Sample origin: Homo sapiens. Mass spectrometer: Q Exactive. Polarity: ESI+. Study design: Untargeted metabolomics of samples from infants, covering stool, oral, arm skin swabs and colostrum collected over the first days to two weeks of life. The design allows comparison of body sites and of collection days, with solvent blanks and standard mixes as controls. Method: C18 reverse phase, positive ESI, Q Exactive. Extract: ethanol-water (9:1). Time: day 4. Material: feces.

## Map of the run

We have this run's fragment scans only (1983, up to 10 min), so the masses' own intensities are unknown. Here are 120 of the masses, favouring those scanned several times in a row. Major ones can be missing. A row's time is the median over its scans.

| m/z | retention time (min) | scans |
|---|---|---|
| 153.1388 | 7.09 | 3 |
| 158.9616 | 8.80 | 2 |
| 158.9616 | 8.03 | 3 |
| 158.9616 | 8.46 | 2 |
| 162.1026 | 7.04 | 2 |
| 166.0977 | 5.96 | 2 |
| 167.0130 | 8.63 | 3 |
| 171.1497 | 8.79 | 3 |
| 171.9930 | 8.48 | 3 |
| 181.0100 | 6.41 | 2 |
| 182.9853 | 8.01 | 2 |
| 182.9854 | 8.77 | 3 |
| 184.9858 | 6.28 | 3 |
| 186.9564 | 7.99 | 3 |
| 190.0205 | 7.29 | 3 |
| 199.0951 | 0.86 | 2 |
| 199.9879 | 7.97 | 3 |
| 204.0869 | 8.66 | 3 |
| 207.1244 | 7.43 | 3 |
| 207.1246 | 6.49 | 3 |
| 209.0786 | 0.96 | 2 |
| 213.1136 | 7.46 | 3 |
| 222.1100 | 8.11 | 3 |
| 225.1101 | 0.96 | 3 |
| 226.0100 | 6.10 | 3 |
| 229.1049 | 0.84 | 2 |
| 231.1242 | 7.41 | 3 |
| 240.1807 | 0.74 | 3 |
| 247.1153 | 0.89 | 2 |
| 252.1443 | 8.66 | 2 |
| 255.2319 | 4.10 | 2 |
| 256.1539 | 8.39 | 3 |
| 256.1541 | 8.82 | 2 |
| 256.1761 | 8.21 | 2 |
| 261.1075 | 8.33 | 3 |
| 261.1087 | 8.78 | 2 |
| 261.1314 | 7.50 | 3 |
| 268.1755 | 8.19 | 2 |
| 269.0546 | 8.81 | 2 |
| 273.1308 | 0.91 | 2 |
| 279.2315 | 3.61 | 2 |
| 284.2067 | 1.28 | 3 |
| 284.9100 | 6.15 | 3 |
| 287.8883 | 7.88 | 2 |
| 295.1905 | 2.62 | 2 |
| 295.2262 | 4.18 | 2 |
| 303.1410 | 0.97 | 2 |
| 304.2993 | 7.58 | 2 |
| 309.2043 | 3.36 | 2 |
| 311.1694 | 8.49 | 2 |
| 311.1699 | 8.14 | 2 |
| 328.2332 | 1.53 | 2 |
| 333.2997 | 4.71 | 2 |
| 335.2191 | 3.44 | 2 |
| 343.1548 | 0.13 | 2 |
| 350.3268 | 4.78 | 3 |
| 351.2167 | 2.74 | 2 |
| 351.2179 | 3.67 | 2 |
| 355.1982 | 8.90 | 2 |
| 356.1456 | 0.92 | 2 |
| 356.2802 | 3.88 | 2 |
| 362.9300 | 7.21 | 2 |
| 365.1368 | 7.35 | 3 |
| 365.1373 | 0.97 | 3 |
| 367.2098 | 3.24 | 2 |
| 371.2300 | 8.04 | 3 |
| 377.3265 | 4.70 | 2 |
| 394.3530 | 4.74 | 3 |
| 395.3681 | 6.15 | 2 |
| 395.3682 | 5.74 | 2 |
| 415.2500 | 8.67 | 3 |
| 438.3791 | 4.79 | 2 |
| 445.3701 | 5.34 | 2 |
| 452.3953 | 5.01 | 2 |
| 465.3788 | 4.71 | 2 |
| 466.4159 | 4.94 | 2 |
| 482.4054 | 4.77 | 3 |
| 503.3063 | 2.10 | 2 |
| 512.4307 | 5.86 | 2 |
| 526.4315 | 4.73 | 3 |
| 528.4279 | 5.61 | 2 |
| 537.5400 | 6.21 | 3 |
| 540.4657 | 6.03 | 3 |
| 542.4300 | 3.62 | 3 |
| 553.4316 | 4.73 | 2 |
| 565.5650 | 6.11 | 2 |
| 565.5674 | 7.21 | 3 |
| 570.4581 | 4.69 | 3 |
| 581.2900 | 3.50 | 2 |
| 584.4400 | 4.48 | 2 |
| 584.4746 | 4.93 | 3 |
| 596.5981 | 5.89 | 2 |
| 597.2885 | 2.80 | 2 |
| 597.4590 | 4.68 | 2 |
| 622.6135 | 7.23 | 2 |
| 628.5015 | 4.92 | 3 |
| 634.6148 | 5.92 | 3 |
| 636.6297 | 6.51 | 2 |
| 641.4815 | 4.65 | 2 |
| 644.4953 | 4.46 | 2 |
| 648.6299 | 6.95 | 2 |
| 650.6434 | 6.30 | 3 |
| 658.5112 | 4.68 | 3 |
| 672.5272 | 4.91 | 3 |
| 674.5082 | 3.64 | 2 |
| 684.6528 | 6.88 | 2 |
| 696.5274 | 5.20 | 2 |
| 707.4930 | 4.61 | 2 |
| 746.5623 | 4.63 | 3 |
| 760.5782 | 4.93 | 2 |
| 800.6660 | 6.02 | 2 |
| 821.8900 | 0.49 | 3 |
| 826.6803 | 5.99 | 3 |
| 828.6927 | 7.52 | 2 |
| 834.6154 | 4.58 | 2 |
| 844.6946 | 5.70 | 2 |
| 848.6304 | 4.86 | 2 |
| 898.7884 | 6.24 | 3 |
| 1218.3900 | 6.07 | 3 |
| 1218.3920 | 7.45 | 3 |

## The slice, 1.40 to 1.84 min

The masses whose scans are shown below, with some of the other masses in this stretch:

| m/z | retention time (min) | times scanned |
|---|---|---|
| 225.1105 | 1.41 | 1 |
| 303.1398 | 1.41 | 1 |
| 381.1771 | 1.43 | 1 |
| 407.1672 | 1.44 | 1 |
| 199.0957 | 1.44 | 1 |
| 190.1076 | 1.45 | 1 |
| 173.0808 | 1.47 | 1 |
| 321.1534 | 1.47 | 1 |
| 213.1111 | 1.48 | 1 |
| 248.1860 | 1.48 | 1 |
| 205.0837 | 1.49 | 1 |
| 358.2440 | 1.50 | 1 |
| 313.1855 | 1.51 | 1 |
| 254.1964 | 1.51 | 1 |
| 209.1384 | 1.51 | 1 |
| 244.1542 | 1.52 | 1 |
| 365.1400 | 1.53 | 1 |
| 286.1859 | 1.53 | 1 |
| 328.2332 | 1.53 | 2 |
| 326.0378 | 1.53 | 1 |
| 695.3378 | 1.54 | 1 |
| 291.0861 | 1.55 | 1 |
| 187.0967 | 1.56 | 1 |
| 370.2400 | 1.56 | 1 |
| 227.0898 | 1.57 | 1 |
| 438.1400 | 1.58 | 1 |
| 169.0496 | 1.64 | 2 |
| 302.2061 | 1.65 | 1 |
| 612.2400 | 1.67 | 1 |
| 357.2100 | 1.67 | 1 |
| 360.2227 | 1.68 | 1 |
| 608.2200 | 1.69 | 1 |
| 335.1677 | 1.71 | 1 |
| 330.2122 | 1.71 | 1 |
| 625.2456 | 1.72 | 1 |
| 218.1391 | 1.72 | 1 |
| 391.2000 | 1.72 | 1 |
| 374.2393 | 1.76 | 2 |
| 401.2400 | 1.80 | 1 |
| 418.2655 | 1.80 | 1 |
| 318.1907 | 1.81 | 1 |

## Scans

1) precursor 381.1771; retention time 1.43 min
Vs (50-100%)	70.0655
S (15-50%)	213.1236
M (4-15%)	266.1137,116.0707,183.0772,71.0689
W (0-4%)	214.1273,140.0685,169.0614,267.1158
C17H25N4O6+; most likely C17H24N4O6 as [M+H]+. No structure assigned. Confidence 0.99. Class: Polypeptides.
Peak formulas, by exact mass: 266.1137 C12H16N3O4+; 213.1236 C10H17N2O3+; 183.0772 C8H11N2O3+; 116.0707 C5H10NO2+; 70.0655 C4H8N+
Ranked candidates for C17H24N4O6 [M+H]+: O=C1CCC(C(=O)NCC(=O)N2CCCC2C(=O)N2CCCC2C(=O)O)N1 (in silico): 20%; something else: 80%

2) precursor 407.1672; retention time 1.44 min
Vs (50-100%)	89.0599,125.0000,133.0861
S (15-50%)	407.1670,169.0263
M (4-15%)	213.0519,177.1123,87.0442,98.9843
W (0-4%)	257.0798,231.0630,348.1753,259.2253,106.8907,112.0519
C14H32O11P+; most likely C14H31O11P as [M+H]+. No structure assigned. Confidence 0.99. Class: Organic phosphoric acids and derivatives.
Peak formulas, by exact mass: 407.1670 C14H32O11P+ (precursor); 213.0519 C6H14O6P+; 177.1123 C8H17O4+; 169.0263 C4H10O5P+; 125.0000 C2H6O4P+; 98.9843 H4O4P+; 89.0599 C4H9O2+; 87.0442 C4H7O2+
Ranked candidates for C14H31O11P [M+H]+: O=P(O)(O)OCCOCCOCCOCCOCCOCCOCCO (in silico): 20%; something else: 80%

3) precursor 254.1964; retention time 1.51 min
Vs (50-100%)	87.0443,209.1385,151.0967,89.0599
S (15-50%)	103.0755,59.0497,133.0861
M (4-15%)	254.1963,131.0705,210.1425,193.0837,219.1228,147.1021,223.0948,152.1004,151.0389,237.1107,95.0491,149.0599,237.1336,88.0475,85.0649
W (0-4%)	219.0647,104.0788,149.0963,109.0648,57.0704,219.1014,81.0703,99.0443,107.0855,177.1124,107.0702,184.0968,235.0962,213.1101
Ion formula probably C11H28NO5+. A better scan would help confirm this. Confidence 0.74.
Peak formulas, by exact mass: 254.1963 C11H28NO5+ (precursor); 209.1385 C9H21O5+; 151.0967 C6H15O4+; 131.0705 C6H11O3+; 103.0755 C5H11O2+; 95.0491 C6H7O+; 89.0599 C4H9O2+; 87.0443 C4H7O2+; 85.0649 C5H9O+; 59.0497 C3H7O+
Ranked candidates for C11H24O5 [M+NH4]+: 1-[2-[2-(2-ethoxyethoxy)ethoxy]ethoxy]-2-methoxyethane, CCOCCOCCOCCOCCOC: 13%; something else: 87%

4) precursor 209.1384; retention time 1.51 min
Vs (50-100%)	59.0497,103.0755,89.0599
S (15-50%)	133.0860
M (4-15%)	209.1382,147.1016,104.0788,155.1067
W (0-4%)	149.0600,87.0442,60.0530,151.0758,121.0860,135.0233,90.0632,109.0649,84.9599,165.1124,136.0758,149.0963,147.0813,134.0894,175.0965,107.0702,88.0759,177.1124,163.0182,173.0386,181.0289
[M+H]+ of C9H20O5, probably COCCOCCOCCOCCO. Confidence 0.82. Class: Organooxygen compounds.
Peak formulas, by exact mass: 209.1382 C9H21O5+ (precursor); 155.1067 C9H15O2+; 147.1016 C7H15O3+ from *CCOCCOCCOC; 103.0755 C5H11O2+ from *CCOCCOC; 89.0599 C4H9O2+; 59.0497 C3H7O+
Ranked candidates for C9H20O5 [M+H]+: COCCOCCOCCOCCO: 82%; something else: 18%

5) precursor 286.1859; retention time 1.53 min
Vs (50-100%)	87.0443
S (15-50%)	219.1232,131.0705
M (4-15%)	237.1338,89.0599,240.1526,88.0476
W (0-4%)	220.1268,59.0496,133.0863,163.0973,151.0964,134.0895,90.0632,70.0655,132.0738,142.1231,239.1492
C11H28NO7+; most likely C11H24O7 as [M+NH4]+. No structure assigned. Confidence 0.70.
Peak formulas, by exact mass: 237.1338 C10H21O6+; 219.1232 C10H19O5+; 131.0705 C6H11O3+; 89.0599 C4H9O2+; 87.0443 C4H7O2+
Ranked candidates for C11H24O7 [M+NH4]+: COC(O)COCCOCCOCCOCCO: 15%; something else: 85%

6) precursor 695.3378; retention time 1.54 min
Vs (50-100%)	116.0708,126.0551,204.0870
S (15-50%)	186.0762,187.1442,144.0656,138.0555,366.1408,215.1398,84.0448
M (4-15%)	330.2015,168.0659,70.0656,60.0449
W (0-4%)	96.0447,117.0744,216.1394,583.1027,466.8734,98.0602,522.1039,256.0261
Ion formula probably C29H51N4O15+. Confidence 0.75.
Peak formulas, by exact mass: 366.1408 C14H24NO10+; 330.2015 C15H28N3O5+; 215.1398 C10H19N2O3+; 204.0870 C8H14NO5+; 187.1442 C9H19N2O2+; 186.0762 C8H12NO4+; 168.0659 C8H10NO3+; 144.0656 C6H10NO3+; 138.0555 C7H8NO2+; 126.0551 C6H8NO2+; 116.0708 C5H10NO2+; 84.0448 C4H6NO+; 70.0656 C4H8N+; 60.0449 C2H6NO+

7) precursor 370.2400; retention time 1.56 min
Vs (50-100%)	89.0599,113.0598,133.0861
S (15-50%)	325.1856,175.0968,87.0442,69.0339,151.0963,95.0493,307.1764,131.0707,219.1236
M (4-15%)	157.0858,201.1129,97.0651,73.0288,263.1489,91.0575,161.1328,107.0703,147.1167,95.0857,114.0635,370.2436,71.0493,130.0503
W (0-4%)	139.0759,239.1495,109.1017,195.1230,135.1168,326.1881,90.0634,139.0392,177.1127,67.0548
Fragments with one fitting formula: 161.1328 C12H17+, 147.1167 C11H15+, 107.0703 C4H11O3+, 95.0857 C7H11+, 89.0599 C4H9O2+, 87.0442 C4H7O2+, 73.0288 C3H5O2+.

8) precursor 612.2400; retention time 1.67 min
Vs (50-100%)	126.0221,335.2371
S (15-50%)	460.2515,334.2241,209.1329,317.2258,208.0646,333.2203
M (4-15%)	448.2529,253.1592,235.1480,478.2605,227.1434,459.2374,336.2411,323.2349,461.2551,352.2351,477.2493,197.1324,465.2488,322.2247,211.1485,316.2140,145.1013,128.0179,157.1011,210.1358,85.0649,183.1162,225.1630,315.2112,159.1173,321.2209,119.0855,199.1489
Fragments with one fitting formula: 159.1173 C12H15+, 157.1011 C12H13+, 145.1013 C11H13+, 119.0855 C9H11+.

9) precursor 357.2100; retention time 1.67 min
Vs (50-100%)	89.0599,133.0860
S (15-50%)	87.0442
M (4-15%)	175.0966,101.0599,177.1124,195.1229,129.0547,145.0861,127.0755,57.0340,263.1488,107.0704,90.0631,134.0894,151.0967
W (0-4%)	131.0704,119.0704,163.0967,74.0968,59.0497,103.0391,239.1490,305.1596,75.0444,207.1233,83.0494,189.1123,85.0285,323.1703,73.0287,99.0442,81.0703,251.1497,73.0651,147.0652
Composition C15H33O9+; not identified further. Confidence 0.91.
Peak formulas, by exact mass: 263.1488 C12H23O6+; 195.1229 C8H19O5+; 177.1124 C8H17O4+; 175.0966 C8H15O4+; 151.0967 C6H15O4+; 145.0861 C7H13O3+; 129.0547 C6H9O3+; 127.0755 C7H11O2+; 107.0704 C4H11O3+; 101.0599 C5H9O2+; 89.0599 C4H9O2+; 87.0442 C4H7O2+; 57.0340 C3H5O+

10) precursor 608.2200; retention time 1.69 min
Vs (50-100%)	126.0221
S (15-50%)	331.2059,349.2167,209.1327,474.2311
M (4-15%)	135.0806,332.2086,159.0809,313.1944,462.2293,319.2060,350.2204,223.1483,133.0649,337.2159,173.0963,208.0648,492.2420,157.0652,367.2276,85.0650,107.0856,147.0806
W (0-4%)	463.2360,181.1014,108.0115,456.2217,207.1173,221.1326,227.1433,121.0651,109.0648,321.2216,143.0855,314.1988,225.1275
C26H42NO11S2+; most likely C26H41NO11S2 as [M+H]+. No structure assigned. Confidence 0.92. Class: Steroids and steroid derivatives.
Peak formulas, by exact mass: 492.2420 C22H38NO11+; 367.2276 C24H31O3+; 349.2167 C24H29O2+; 337.2159 C23H29O2+; 331.2059 C24H27O+; 319.2060 C23H27O+; 313.1944 C24H25+; 223.1483 C17H19+; 209.1327 C16H17+; 208.0648 C7H14NO4S+; 173.0963 C12H13O+; 159.0809 C11H11O+; 157.0652 C11H9O+; 147.0806 C10H11O+; 135.0806 C9H11O+; 133.0649 C9H9O+; 126.0221 C2H8NO3S+; 107.0856 C8H11+; 85.0650 C5H9O+

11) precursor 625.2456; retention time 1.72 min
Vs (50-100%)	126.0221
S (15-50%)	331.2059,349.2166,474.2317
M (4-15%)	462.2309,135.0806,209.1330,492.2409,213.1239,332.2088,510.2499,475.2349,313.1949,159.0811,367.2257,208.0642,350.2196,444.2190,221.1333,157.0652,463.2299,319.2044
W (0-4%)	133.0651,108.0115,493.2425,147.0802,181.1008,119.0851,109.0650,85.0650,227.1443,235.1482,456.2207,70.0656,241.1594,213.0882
Elutes with scan 10, and together they fit one molecule, C26H41NO11S2, as [M+H]+ there and [M+NH4]+ here. That would make the ion C26H45N2O11S2+.
Peak formulas, by exact mass: 492.2409 C23H40O9S+•; 444.2190 C25H34NO4S+; 213.1239 C10H17N2O3+; 208.0642 C7H14NO4S+; 159.0811 C11H11O+; 157.0652 C11H9O+; 135.0806 C9H11O+; 126.0221 C2H8NO3S+

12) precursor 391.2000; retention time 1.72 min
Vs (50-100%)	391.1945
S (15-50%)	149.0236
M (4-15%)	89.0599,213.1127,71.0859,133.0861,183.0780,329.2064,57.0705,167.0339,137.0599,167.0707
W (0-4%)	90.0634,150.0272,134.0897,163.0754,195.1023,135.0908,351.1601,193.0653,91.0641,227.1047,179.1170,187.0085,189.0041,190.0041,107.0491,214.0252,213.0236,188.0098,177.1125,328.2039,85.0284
Fragments with one fitting formula: 89.0599 C4H9O2+, 71.0859 C5H11+, 57.0705 C4H9+.

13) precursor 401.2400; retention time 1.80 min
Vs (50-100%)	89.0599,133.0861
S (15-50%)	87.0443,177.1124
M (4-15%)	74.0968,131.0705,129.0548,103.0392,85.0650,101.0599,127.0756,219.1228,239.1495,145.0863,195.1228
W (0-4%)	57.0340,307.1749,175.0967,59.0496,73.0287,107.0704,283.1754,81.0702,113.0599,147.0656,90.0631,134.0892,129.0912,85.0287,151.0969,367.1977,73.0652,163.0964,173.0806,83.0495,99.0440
C17H37O10+; most likely C17H36O10 as [M+H]+. No structure assigned. Confidence 0.93.
Peak formulas, by exact mass: 239.1495 C10H23O6+; 219.1228 C10H19O5+; 195.1228 C8H19O5+; 177.1124 C8H17O4+; 145.0863 C7H13O3+; 131.0705 C6H11O3+; 129.0548 C6H9O3+; 127.0756 C7H11O2+; 103.0392 C4H7O3+; 101.0599 C5H9O2+; 89.0599 C4H9O2+; 87.0443 C4H7O2+; 85.0650 C5H9O+

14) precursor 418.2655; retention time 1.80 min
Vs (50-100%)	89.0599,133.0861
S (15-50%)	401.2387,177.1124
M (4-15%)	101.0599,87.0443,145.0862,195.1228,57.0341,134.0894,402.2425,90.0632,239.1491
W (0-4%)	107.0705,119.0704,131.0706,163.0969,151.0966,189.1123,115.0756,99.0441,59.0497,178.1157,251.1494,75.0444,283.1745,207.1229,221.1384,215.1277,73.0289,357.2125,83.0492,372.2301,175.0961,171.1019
Appears at about the same time as scan 13, and the two masses fit one molecule, C17H36O10, as [M+H]+ there and [M+NH4]+ here. The ion is then C17H40NO10+.
Peak formulas, by exact mass: 401.2387 C17H37O10+; 239.1491 C10H23O6+; 195.1228 C8H19O5+; 177.1124 C8H17O4+; 145.0862 C7H13O3+; 101.0599 C5H9O2+; 89.0599 C4H9O2+; 87.0443 C4H7O2+; 57.0341 C3H5O+
Ranked candidates for C17H36O10 [M+NH4]+: OCCOCCOCCOCCOCCOCC(O)COCCOCCO (in silico): 8%; OCCOCCOCCOCCOCC(O)COCCOCCOCCO (in silico): 7%; something else: 85%

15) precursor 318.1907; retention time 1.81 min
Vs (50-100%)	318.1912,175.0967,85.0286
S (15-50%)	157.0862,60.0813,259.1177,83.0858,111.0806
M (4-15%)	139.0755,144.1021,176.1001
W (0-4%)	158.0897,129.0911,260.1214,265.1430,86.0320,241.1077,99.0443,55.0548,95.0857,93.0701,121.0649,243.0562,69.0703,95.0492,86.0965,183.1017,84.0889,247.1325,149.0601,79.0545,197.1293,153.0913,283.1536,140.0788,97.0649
A weak lead: CAR 8:1;O2, C15H27NO6, [M+H]+. Confidence 0.52.
Peak formulas, by exact mass: 318.1912 C15H28NO6+ (precursor); 265.1430 C15H21O4+; 259.1177 C12H19O6+; 241.1077 C12H17O5+; 175.0967 C8H15O4+; 157.0862 C8H13O3+; 144.1021 C7H14NO2+; 139.0755 C8H11O2+; 129.0911 C7H13O2+; 111.0806 C7H11O+; 85.0286 C4H5O2+; 83.0858 C6H11+; 60.0813 C3H10N+

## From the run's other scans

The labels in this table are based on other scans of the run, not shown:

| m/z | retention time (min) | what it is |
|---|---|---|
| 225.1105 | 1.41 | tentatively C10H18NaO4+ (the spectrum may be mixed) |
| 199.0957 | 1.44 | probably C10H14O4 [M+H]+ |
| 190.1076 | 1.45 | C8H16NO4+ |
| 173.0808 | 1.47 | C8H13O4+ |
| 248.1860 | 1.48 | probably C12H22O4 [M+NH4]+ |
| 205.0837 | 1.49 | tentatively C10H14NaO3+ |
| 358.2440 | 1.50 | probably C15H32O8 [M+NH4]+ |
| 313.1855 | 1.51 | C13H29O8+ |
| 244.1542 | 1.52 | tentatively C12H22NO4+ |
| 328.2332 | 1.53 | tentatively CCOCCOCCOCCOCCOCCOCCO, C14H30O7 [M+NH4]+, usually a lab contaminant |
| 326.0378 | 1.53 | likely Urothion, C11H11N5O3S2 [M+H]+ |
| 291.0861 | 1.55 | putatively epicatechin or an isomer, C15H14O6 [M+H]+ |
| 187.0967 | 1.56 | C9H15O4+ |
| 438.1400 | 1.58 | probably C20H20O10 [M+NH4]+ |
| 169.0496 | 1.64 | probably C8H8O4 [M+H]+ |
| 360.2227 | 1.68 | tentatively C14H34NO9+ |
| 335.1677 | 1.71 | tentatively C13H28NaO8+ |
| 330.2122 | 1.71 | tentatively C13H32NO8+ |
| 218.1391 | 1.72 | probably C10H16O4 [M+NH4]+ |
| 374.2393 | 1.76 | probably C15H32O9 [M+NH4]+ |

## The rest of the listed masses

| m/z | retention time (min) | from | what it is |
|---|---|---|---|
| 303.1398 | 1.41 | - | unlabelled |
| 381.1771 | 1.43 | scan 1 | probably C17H24N4O6 [M+H]+ |
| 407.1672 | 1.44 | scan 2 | probably C14H31O11P [M+H]+ |
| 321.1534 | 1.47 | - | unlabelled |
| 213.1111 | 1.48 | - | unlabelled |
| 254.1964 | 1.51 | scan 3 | tentatively C11H28NO5+ |
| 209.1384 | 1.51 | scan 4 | likely COCCOCCOCCOCCO, C9H20O5 [M+H]+, usually a lab contaminant |
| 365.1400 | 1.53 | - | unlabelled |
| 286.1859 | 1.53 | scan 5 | probably C11H24O7 [M+NH4]+ |
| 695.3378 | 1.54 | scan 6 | tentatively C29H51N4O15+ |
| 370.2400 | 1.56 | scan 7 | unlabelled |
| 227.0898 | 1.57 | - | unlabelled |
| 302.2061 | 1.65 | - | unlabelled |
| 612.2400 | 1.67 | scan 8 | unlabelled |
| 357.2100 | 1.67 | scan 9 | C15H33O9+ |
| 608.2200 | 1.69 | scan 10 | probably C26H41NO11S2 [M+H]+ |
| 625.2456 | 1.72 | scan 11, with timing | probably [M+NH4]+ of the molecule that gives 608.2200 (C26H41NO11S2) |
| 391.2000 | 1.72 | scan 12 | unlabelled |
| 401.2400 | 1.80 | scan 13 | probably C17H36O10 [M+H]+ |
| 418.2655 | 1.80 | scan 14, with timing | probably [M+NH4]+ of the molecule that gives 401.2400 (C17H36O10) |
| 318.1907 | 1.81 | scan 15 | tentatively CAR 8:1;O2, C15H27NO6 [M+H]+ |

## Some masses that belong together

- At 1.69 min, 2 masses probably come from one molecule, C26H41NO11S2: 608.2200 [M+H]+ and 625.2456 [M+NH4]+.
- At 1.80 min, 2 masses probably come from one molecule, C17H36O10: 401.2400 [M+H]+ and 418.2655 [M+NH4]+.